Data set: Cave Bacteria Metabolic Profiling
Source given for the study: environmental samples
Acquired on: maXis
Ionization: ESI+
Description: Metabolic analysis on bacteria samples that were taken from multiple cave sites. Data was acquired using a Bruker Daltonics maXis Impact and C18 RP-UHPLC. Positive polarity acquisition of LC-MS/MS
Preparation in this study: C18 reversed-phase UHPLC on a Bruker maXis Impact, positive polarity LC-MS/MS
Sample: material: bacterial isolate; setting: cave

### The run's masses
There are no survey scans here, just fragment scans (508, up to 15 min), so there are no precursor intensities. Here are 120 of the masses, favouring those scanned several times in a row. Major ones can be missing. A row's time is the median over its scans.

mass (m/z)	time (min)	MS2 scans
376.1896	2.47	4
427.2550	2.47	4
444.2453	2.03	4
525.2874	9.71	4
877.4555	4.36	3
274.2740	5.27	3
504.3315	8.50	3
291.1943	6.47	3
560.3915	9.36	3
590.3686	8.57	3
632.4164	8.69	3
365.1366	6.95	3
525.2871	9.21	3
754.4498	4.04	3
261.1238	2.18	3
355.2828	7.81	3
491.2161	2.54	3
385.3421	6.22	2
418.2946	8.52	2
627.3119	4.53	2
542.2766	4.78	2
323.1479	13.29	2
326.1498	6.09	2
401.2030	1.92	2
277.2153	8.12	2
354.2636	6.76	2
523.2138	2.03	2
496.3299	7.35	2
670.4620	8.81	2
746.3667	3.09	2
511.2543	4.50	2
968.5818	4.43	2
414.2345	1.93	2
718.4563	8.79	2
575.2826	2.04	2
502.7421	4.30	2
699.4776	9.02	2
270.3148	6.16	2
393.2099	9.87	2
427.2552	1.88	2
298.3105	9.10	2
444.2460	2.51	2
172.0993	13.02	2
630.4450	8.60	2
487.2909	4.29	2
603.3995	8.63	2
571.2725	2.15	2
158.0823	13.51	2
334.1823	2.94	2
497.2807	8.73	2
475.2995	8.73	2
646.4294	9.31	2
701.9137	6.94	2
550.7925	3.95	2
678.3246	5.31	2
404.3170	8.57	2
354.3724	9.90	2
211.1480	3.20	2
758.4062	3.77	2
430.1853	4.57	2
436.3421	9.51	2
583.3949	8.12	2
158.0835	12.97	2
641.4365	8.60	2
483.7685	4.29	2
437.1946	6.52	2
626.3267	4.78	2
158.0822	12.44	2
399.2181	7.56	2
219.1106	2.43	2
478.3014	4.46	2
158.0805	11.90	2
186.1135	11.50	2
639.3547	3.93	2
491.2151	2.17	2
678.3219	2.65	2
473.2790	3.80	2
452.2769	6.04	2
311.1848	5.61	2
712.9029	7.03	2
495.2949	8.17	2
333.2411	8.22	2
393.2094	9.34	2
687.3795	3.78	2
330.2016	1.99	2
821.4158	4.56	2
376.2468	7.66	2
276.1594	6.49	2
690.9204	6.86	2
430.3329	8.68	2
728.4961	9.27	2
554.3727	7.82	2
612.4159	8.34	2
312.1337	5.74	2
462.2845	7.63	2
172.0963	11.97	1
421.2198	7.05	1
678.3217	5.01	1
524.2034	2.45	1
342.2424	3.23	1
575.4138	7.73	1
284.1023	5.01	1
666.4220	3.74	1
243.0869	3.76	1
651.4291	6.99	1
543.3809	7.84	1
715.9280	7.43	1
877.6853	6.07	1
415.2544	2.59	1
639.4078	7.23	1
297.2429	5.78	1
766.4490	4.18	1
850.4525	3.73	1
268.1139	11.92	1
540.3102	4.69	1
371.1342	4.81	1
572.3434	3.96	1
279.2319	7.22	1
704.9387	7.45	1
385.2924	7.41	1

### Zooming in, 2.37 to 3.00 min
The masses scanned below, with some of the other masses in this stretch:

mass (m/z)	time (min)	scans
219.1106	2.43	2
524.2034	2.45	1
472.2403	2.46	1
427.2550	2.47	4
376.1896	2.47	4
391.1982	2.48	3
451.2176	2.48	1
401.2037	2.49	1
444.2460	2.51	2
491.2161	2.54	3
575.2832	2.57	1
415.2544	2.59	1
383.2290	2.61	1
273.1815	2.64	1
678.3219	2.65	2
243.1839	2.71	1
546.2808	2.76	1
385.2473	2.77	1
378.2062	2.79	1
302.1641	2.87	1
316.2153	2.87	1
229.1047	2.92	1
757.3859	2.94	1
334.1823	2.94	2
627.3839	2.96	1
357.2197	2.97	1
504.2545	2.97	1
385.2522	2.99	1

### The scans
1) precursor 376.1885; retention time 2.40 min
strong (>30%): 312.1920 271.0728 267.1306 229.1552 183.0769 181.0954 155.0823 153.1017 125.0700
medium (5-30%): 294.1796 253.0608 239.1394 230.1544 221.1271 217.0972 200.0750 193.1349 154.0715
Best ion formula, uncertain: C19H26N3O5+. A better scan would help confirm this.
Annotated peaks: 125.0700 C6H9N2O+; 153.1017 C8H13N2O+; 154.0715 C4H12NO5+; 155.0823 C7H11N2O2+; 181.0954 C9H13N2O2+; 183.0769 C8H11N2O3+; 193.1349 C11H17N2O+; 217.0972 C12H13N2O2+; 221.1271 C12H17N2O2+; 229.1552 C11H21N2O3+; 230.1544 C15H20NO+; 239.1394 C12H19N2O3+; 294.1796 C15H24N3O3+ (loss of C4H2O2)

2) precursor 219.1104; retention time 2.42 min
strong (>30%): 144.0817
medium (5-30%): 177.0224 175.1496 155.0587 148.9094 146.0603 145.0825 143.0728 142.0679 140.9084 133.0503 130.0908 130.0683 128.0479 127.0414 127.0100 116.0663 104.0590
Best ion formula, uncertain: C12H15N2O2+. A better scan would help confirm this.
Annotated peaks: 128.0479 C9H6N+ (loss of C3H9NO2); 144.0817 C10H10N+ (loss of C2H5NO2); 146.0603 C9H8NO+ (loss of C3H7NO); 155.0587 C10H7N2+

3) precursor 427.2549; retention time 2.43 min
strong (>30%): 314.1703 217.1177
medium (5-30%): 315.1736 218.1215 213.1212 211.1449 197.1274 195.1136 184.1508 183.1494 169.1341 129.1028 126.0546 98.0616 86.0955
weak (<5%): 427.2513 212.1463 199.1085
Likely formula C20H34N4O6 ([M+H]+, ion C20H35N4O6+).
Chance of each structure for C20H34N4O6 [M+H]+: CCC(C)C(N)C(=O)N1CCCC1C(=O)N1CCCC1C(=O)NC(C(=O)O)C(C)O (in silico): 0.08; CC(C)CC(N)C(=O)N1CCCC1C(=O)N1CCCC1C(=O)NC(C(=O)O)C(C)O (in silico): 0.05; something else: 0.87
Annotated peaks: 86.0955 C5H12N+; 98.0616 C5H8NO+; 126.0546 C6H8NO2+; 129.1028 C6H13N2O+; 169.1341 C9H17N2O+; 183.1494 C10H19N2O+; 195.1136 C10H15N2O2+; 197.1274 C10H17N2O2+; 199.1085 C9H15N2O3+; 211.1449 C11H19N2O2+; 217.1177 C9H17N2O4+; 314.1703 C14H24N3O5+; 427.2513 C20H35N4O6+ precursor

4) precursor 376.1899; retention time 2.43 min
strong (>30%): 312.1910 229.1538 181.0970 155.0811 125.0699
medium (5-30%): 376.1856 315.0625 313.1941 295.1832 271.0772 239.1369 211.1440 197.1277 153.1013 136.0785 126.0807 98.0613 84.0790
Likely formula C19H25N3O5 ([M+H]+, ion C19H26N3O5+). A better scan would help confirm this.
Chance of each structure for C19H25N3O5 [M+H]+: Pro-Tyr-Pro, O=C(NC(Cc1ccc(O)cc1)C(=O)N1CCCC1C(=O)O)C1CCCN1: 0.45; Tyr-Pro-Pro, NC(Cc1ccc(O)cc1)C(=O)N1CCCC1C(=O)N1CCCC1C(=O)O: 0.06; something else: 0.49
Annotated peaks: 84.0790 C5H10N+; 98.0613 C5H8NO+; 125.0699 C6H9N2O+; 153.1013 C8H13N2O+; 155.0811 C7H11N2O2+; 181.0970 C9H13N2O2+; 197.1277 C10H17N2O2+; 211.1440 C11H19N2O2+; 229.1538 C11H21N2O3+; 239.1369 C12H19N2O3+; 376.1856 C19H26N3O5+ precursor

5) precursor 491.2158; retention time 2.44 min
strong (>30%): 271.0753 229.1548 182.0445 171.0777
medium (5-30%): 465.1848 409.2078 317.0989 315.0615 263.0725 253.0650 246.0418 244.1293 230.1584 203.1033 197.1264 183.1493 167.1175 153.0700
Likely formula C20H34N4O8S ([M+H]+, ion C20H35N4O8S+). Likely class: Polypeptides.
Annotated peaks: 167.1175 C9H15N2O+; 171.0777 C7H11N2O3+; 182.0445 C8H8NO4+; 183.1493 C10H19N2O+; 203.1033 C8H15N2O4+; 229.1548 C11H21N2O3+; 244.1293 C10H18N3O4+; 271.0753 C11H15N2O4S+

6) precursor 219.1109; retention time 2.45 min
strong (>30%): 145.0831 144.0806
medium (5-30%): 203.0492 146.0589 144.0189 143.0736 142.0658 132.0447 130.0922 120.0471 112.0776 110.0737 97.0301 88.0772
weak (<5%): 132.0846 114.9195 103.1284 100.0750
Best ion formula, uncertain: C12H15N2O2+. A better scan would help confirm this.
Annotated peaks: 88.0772 C4H10NO+; 97.0301 C5H5O2+; 100.0750 C5H10NO+; 112.0776 C6H10NO+; 132.0447 C8H6NO+ (loss of C4H9NO); 142.0658 C10H8N+ (loss of C2H7NO2); 144.0806 C10H10N+ (loss of C2H5NO2); 146.0589 C9H8NO+ (loss of C3H7NO)

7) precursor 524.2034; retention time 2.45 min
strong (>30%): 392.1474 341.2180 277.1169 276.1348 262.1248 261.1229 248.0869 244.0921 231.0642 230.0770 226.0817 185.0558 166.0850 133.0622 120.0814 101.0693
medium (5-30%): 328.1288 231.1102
Likely formula C22H29N5O10 ([M+H]+, ion C22H30N5O10+). A better scan would help confirm this.
Chance of each structure for C22H29N5O10 [M+H]+: NC(=O)CCC(NC(=O)C(CC(=O)O)NC(=O)C(N)CC(=O)O)C(=O)NC(Cc1ccccc1)C(=O)O (in silico): 0.12; something else: 0.88
Annotated peaks: 120.0814 C8H10N+; 133.0622 C4H9N2O3+; 185.0558 C7H9N2O4+; 226.0817 C9H12N3O4+; 230.0770 C8H12N3O5+; 244.0921 C9H14N3O5+; 248.0869 C8H14N3O6+; 261.1229 C14H17N2O3+; 276.1348 C14H18N3O3+; 392.1474 C18H22N3O7+

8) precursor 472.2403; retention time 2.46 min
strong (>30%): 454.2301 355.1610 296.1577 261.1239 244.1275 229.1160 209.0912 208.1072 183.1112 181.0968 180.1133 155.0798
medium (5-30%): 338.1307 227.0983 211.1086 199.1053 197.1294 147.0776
Neutral losses: H2O to 454.2301.

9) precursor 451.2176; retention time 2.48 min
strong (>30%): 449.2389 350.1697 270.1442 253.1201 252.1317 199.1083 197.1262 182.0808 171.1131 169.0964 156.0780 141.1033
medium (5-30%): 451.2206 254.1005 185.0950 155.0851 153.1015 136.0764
Unassigned.

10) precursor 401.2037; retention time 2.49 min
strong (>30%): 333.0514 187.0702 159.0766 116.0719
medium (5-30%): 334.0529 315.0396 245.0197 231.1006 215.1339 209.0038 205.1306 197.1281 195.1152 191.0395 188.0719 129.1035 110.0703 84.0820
Likely formula C17H28N4O7 ([M+H]+, ion C17H29N4O7+). A better scan would help confirm this.
Annotated peaks: 84.0820 C5H10N+; 110.0703 C5H8N3+; 116.0719 C5H10NO2+; 129.1035 C6H13N2O+; 159.0766 C6H11N2O3+; 187.0702 C7H11N2O4+; 191.0395 C4H7N4O5+; 197.1281 C10H17N2O2+; 205.1306 C7H17N4O3+; 231.1006 C14H15O3+

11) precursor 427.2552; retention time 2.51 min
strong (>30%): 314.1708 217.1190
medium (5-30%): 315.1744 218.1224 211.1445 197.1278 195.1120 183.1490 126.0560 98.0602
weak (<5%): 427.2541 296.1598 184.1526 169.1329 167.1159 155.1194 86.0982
Likely formula C20H34N4O6 ([M+H]+, ion C20H35N4O6+). Likely class: Polypeptides.
Chance of each structure for C20H34N4O6 [M+H]+: CC(C)CC(N)C(=O)N1CCCC1C(=O)N1CCCC1C(=O)NC(C(=O)O)C(C)O (in silico): 0.12; CCC(C)C(N)C(=O)N1CCCC1C(=O)N1CCCC1C(=O)NC(C(=O)O)C(C)O (in silico): 0.08; something else: 0.80
Annotated peaks: 86.0982 C5H12N+; 98.0602 C5H8NO+; 126.0560 C6H8NO2+; 167.1159 C4H15N4O3+; 169.1329 C9H17N2O+; 183.1490 C10H19N2O+; 195.1120 C10H15N2O2+; 197.1278 C10H17N2O2+; 211.1445 C11H19N2O2+; 217.1190 C9H17N2O4+; 314.1708 C14H24N3O5+; 427.2541 C20H35N4O6+ precursor

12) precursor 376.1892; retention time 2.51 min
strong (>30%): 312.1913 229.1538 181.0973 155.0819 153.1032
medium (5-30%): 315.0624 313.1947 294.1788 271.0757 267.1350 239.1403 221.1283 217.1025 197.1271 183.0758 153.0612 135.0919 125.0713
Best ion formula, uncertain: C16H30N3O5S+.
Annotated peaks: 125.0713 C6H9N2O+; 135.0919 C8H11N2+; 153.1032 C8H13N2O+; 155.0819 C7H11N2O2+; 181.0973 C9H13N2O2+; 183.0758 C8H11N2O3+; 197.1271 C10H17N2O2+; 221.1283 C12H17N2O2+; 229.1538 C11H21N2O3+; 294.1788 C15H24N3O3+; 312.1913 C15H26N3O4+ (loss of CH4OS)

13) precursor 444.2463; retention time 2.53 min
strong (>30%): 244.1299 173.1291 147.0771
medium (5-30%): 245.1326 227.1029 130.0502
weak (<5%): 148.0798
Likely formula C19H33N5O7 ([M+H]+, ion C19H34N5O7+).
Chance of each structure for C19H33N5O7 [M+H]+: CCC(C)C(NC(=O)C(N)CO)C(=O)N1CCCC1C(=O)NC(CCC(N)=O)C(=O)O (in silico): 0.13; CC(C)CC(NC(=O)C(N)CO)C(=O)N1CCCC1C(=O)NC(CCC(N)=O)C(=O)O (in silico): 0.06; something else: 0.81
Annotated peaks: 130.0502 C5H8NO3+; 147.0771 C5H11N2O3+; 173.1291 C8H17N2O2+; 227.1029 C10H15N2O4+; 244.1299 C10H18N3O4+

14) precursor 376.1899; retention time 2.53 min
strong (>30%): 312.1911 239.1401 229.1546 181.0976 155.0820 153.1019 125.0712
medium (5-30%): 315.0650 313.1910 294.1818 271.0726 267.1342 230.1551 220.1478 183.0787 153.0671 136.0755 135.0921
Best ion formula, uncertain: C16H30N3O5S+.
Annotated peaks: 125.0712 C6H9N2O+; 135.0921 C8H11N2+; 136.0755 C8H10NO+; 153.0671 C7H9N2O2+; 153.1019 C8H13N2O+; 155.0820 C7H11N2O2+; 181.0976 C9H13N2O2+; 220.1478 C9H22N3OS+; 229.1546 C11H21N2O3+; 267.1342 C13H19N2O4+; 312.1911 C15H26N3O4+ (loss of CH4OS)

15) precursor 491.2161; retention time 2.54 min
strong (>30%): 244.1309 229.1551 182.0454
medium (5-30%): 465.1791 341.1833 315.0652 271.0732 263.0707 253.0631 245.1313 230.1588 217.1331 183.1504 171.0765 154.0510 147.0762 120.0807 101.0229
Likely formula C20H34N4O8S ([M+H]+, ion C20H35N4O8S+). Likely class: Polypeptides.
Annotated peaks: 101.0229 C4H5O3+; 120.0807 C8H10N+; 147.0762 C5H11N2O3+; 154.0510 C7H8NO3+; 171.0765 C7H11N2O3+; 182.0454 C8H8NO4+; 183.1504 C10H19N2O+; 217.1331 C13H17N2O+; 229.1551 C11H21N2O3+

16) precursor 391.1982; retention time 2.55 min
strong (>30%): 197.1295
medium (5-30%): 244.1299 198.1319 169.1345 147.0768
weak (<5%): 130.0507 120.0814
Best ion formula, uncertain: C19H27N4O5+. This ion alone may not settle the call.
Annotated peaks: 120.0814 C8H10N+; 130.0507 C5H8NO3+; 147.0768 C5H11N2O3+; 169.1345 C9H17N2O+; 197.1295 C10H17N2O2+; 244.1299 C10H18N3O4+

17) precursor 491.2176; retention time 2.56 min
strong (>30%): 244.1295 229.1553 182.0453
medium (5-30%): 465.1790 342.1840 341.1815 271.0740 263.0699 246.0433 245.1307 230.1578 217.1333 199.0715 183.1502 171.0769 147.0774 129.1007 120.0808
Likely formula C20H34N4O8S ([M+H]+, ion C20H35N4O8S+). Likely class: Polypeptides.
Annotated peaks: 120.0808 C8H10N+; 129.1007 C6H13N2O+; 147.0774 C5H11N2O3+; 171.0769 C7H11N2O3+; 182.0453 C8H8NO4+; 183.1502 C10H19N2O+; 199.0715 C8H11N2O4+; 217.1333 C13H17N2O+; 229.1553 C11H21N2O3+; 244.1295 C10H18N3O4+; 246.0433 C9H12NO5S+

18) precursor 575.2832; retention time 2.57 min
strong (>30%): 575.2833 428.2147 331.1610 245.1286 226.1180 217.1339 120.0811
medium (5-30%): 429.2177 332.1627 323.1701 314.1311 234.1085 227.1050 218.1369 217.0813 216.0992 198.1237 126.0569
Likely NC(=O)CCC(NC(=O)C1CCCN1C(=O)C1CCCN1C(=O)C(N)Cc1ccccc1)C(=O)NC(CO)C(=O)O or a close isomer (C27H38N6O8, [M+H]+). Likely class: Polypeptides.
Annotated peaks: 120.0811 C8H10N+; 126.0569 C6H8NO2+; 198.1237 C9H16N3O2+; 216.0992 C8H14N3O4+; 217.1339 C13H17N2O+; 226.1180 C10H16N3O3+; 234.1085 C8H16N3O5+; 245.1286 C14H17N2O2+; 575.2833 C27H39N6O8+ precursor

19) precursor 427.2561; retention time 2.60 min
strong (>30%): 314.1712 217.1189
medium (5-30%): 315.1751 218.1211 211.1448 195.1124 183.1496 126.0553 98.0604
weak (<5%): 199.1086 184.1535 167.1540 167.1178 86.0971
Likely formula C20H34N4O6 ([M+H]+, ion C20H35N4O6+).
Chance of each structure for C20H34N4O6 [M+H]+: CC(C)CC(N)C(=O)N1CCCC1C(=O)N1CCCC1C(=O)NC(C(=O)O)C(C)O (in silico): 0.12; CCC(C)C(N)C(=O)N1CCCC1C(=O)N1CCCC1C(=O)NC(C(=O)O)C(C)O (in silico): 0.08; something else: 0.80
Annotated peaks: 98.0604 C5H8NO+; 126.0553 C6H8NO2+; 183.1496 C10H19N2O+; 195.1124 C10H15N2O2+; 211.1448 C11H19N2O2+; 217.1189 C9H17N2O4+; 314.1712 C14H24N3O5+

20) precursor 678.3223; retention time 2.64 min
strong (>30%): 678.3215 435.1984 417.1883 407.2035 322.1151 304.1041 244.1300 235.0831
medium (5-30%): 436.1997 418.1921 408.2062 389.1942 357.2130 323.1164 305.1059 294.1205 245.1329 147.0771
Best ion formula, uncertain: C29H44N9O10+.
Annotated peaks: 147.0771 C5H11N2O3+; 678.3215 C29H44N9O10+ precursor

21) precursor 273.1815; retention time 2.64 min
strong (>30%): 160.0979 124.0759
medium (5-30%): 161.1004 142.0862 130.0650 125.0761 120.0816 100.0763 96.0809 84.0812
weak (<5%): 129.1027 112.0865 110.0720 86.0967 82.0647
Likely formula C13H24N2O4 ([M+H]+, ion C13H25N2O4+). Likely class: Carboxylic acids and derivatives.
Chance of each structure for C13H24N2O4 [M+H]+: CC(C)CC(N)C(=O)N1CCCC1C(O)CC(=O)O (in silico): 0.14; CCC(C)C(N)C(=O)N1CCCC1C(O)CC(=O)O (in silico): 0.05; something else: 0.81
Annotated peaks: 84.0812 C5H10N+; 86.0967 C5H12N+; 96.0809 C6H10N+; 100.0763 C5H10NO+; 120.0816 C8H10N+; 124.0759 C7H10NO+; 130.0650 C9H8N+; 142.0862 C7H12NO2+; 160.0979 C7H14NO3+

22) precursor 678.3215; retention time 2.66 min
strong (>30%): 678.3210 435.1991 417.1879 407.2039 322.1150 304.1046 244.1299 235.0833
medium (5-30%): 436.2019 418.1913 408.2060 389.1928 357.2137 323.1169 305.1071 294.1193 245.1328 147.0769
Best ion formula, uncertain: C29H44N9O10+.
Annotated peaks: 147.0769 C5H11N2O3+; 678.3210 C29H44N9O10+ precursor

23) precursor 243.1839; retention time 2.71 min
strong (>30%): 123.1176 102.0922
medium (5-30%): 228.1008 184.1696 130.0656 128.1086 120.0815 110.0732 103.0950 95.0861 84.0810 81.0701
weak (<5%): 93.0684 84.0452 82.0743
By mass alone: 128.1086 C7H14NO+, 123.1176 C9H15+, 84.0810 C5H10N+. Commonly read as 84.0810 (lysine or pipecolate immonium), though other structures fit.

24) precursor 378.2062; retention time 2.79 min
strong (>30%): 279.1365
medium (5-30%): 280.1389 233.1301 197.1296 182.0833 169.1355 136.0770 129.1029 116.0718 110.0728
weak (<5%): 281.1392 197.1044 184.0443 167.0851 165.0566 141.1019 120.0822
Tentatively Val-Pro-Tyr, CC(C)C(N)C(=O)N1CCCC1C(=O)NC(Cc1ccc(O)cc1)C(=O)O or a related isomer (C19H27N3O5, [M+H]+). Likely class: Carboxylic acids and derivatives.
Annotated peaks: 116.0718 C5H10NO2+; 120.0822 C8H10N+; 129.1029 C6H13N2O+; 136.0770 C8H10NO+; 165.0566 C9H9O3+; 169.1355 C9H17N2O+; 197.1296 C10H17N2O2+

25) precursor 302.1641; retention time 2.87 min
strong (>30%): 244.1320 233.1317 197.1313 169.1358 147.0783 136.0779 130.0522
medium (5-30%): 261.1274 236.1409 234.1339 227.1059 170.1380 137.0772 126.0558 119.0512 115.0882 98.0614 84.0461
By mass alone: 115.0882 C5H11N2O+, 84.0461 C4H6NO+. Commonly read as 84.0461 (glutamate or glutamine fragment), though other structures fit.

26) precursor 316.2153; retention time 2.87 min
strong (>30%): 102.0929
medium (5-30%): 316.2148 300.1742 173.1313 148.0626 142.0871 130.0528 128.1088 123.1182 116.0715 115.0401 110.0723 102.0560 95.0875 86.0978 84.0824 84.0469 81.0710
Formula candidates: C16H30NO5+ 0.08. By mass alone: 128.1088 C7H14NO+, 123.1182 C9H15+, 116.0715 C5H10NO2+, 102.0560 C4H8NO2+, 86.0978 C5H12N+, 84.0824 C5H10N+, 81.0710 C6H9+.

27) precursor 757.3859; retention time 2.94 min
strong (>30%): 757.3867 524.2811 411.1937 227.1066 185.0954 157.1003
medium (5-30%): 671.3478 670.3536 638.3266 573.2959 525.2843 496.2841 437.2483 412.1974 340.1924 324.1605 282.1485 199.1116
Formula candidates: C47H53N2O7+ 0.16.

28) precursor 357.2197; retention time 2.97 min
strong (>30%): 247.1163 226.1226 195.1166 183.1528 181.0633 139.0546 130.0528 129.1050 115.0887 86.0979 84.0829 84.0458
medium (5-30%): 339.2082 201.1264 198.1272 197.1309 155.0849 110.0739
Neutral losses: H2O to 339.2082. By mass alone: 86.0979 C5H12N+, 84.0458 C4H6NO+. Commonly read as 86.0979 (leucine or isoleucine immonium), 84.0458 (glutamate or glutamine fragment), though other structures fit.

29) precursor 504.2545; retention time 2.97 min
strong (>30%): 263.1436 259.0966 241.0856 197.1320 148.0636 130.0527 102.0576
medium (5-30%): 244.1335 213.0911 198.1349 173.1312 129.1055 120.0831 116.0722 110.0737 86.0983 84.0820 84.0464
By mass alone: 116.0722 C5H10NO2+, 86.0983 C5H12N+, 84.0820 C5H10N+. Commonly read as 86.0983 (leucine or isoleucine immonium), 84.0820 (lysine or pipecolate immonium), though other structures fit.

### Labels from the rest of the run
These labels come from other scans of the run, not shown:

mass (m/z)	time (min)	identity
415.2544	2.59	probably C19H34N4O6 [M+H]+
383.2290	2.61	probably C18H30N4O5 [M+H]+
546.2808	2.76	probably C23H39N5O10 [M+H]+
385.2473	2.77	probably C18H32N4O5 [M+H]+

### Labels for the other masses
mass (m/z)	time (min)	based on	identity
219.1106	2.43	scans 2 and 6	tentatively C12H15N2O2+
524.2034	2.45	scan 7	probably C22H29N5O10 [M+H]+
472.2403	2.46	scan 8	unlabelled
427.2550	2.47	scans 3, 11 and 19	probably C20H34N4O6 [M+H]+
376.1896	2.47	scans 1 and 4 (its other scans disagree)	probably C19H25N3O5 [M+H]+
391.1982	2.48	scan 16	tentatively C19H27N4O5+
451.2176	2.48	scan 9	unlabelled
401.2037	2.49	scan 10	probably C17H28N4O7 [M+H]+
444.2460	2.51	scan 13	probably C19H33N5O7 [M+H]+
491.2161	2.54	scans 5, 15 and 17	probably C20H34N4O8S [M+H]+
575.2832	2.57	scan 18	likely NC(=O)CCC(NC(=O)C1CCCN1C(=O)C1CCCN1C(=O)C(N)Cc1ccccc1)C(=O)NC(CO)C(=O)O or an isomer, C27H38N6O8 [M+H]+
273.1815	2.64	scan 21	probably C13H24N2O4 [M+H]+
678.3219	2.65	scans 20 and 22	tentatively C29H44N9O10+
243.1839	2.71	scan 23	unlabelled
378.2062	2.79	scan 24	tentatively Val-Pro-Tyr or an isomer, C19H27N3O5 [M+H]+
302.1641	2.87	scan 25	unlabelled
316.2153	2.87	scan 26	unlabelled
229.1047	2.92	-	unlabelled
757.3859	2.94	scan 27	unlabelled
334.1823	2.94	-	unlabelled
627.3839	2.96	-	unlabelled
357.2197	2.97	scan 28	unlabelled
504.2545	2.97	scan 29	unlabelled
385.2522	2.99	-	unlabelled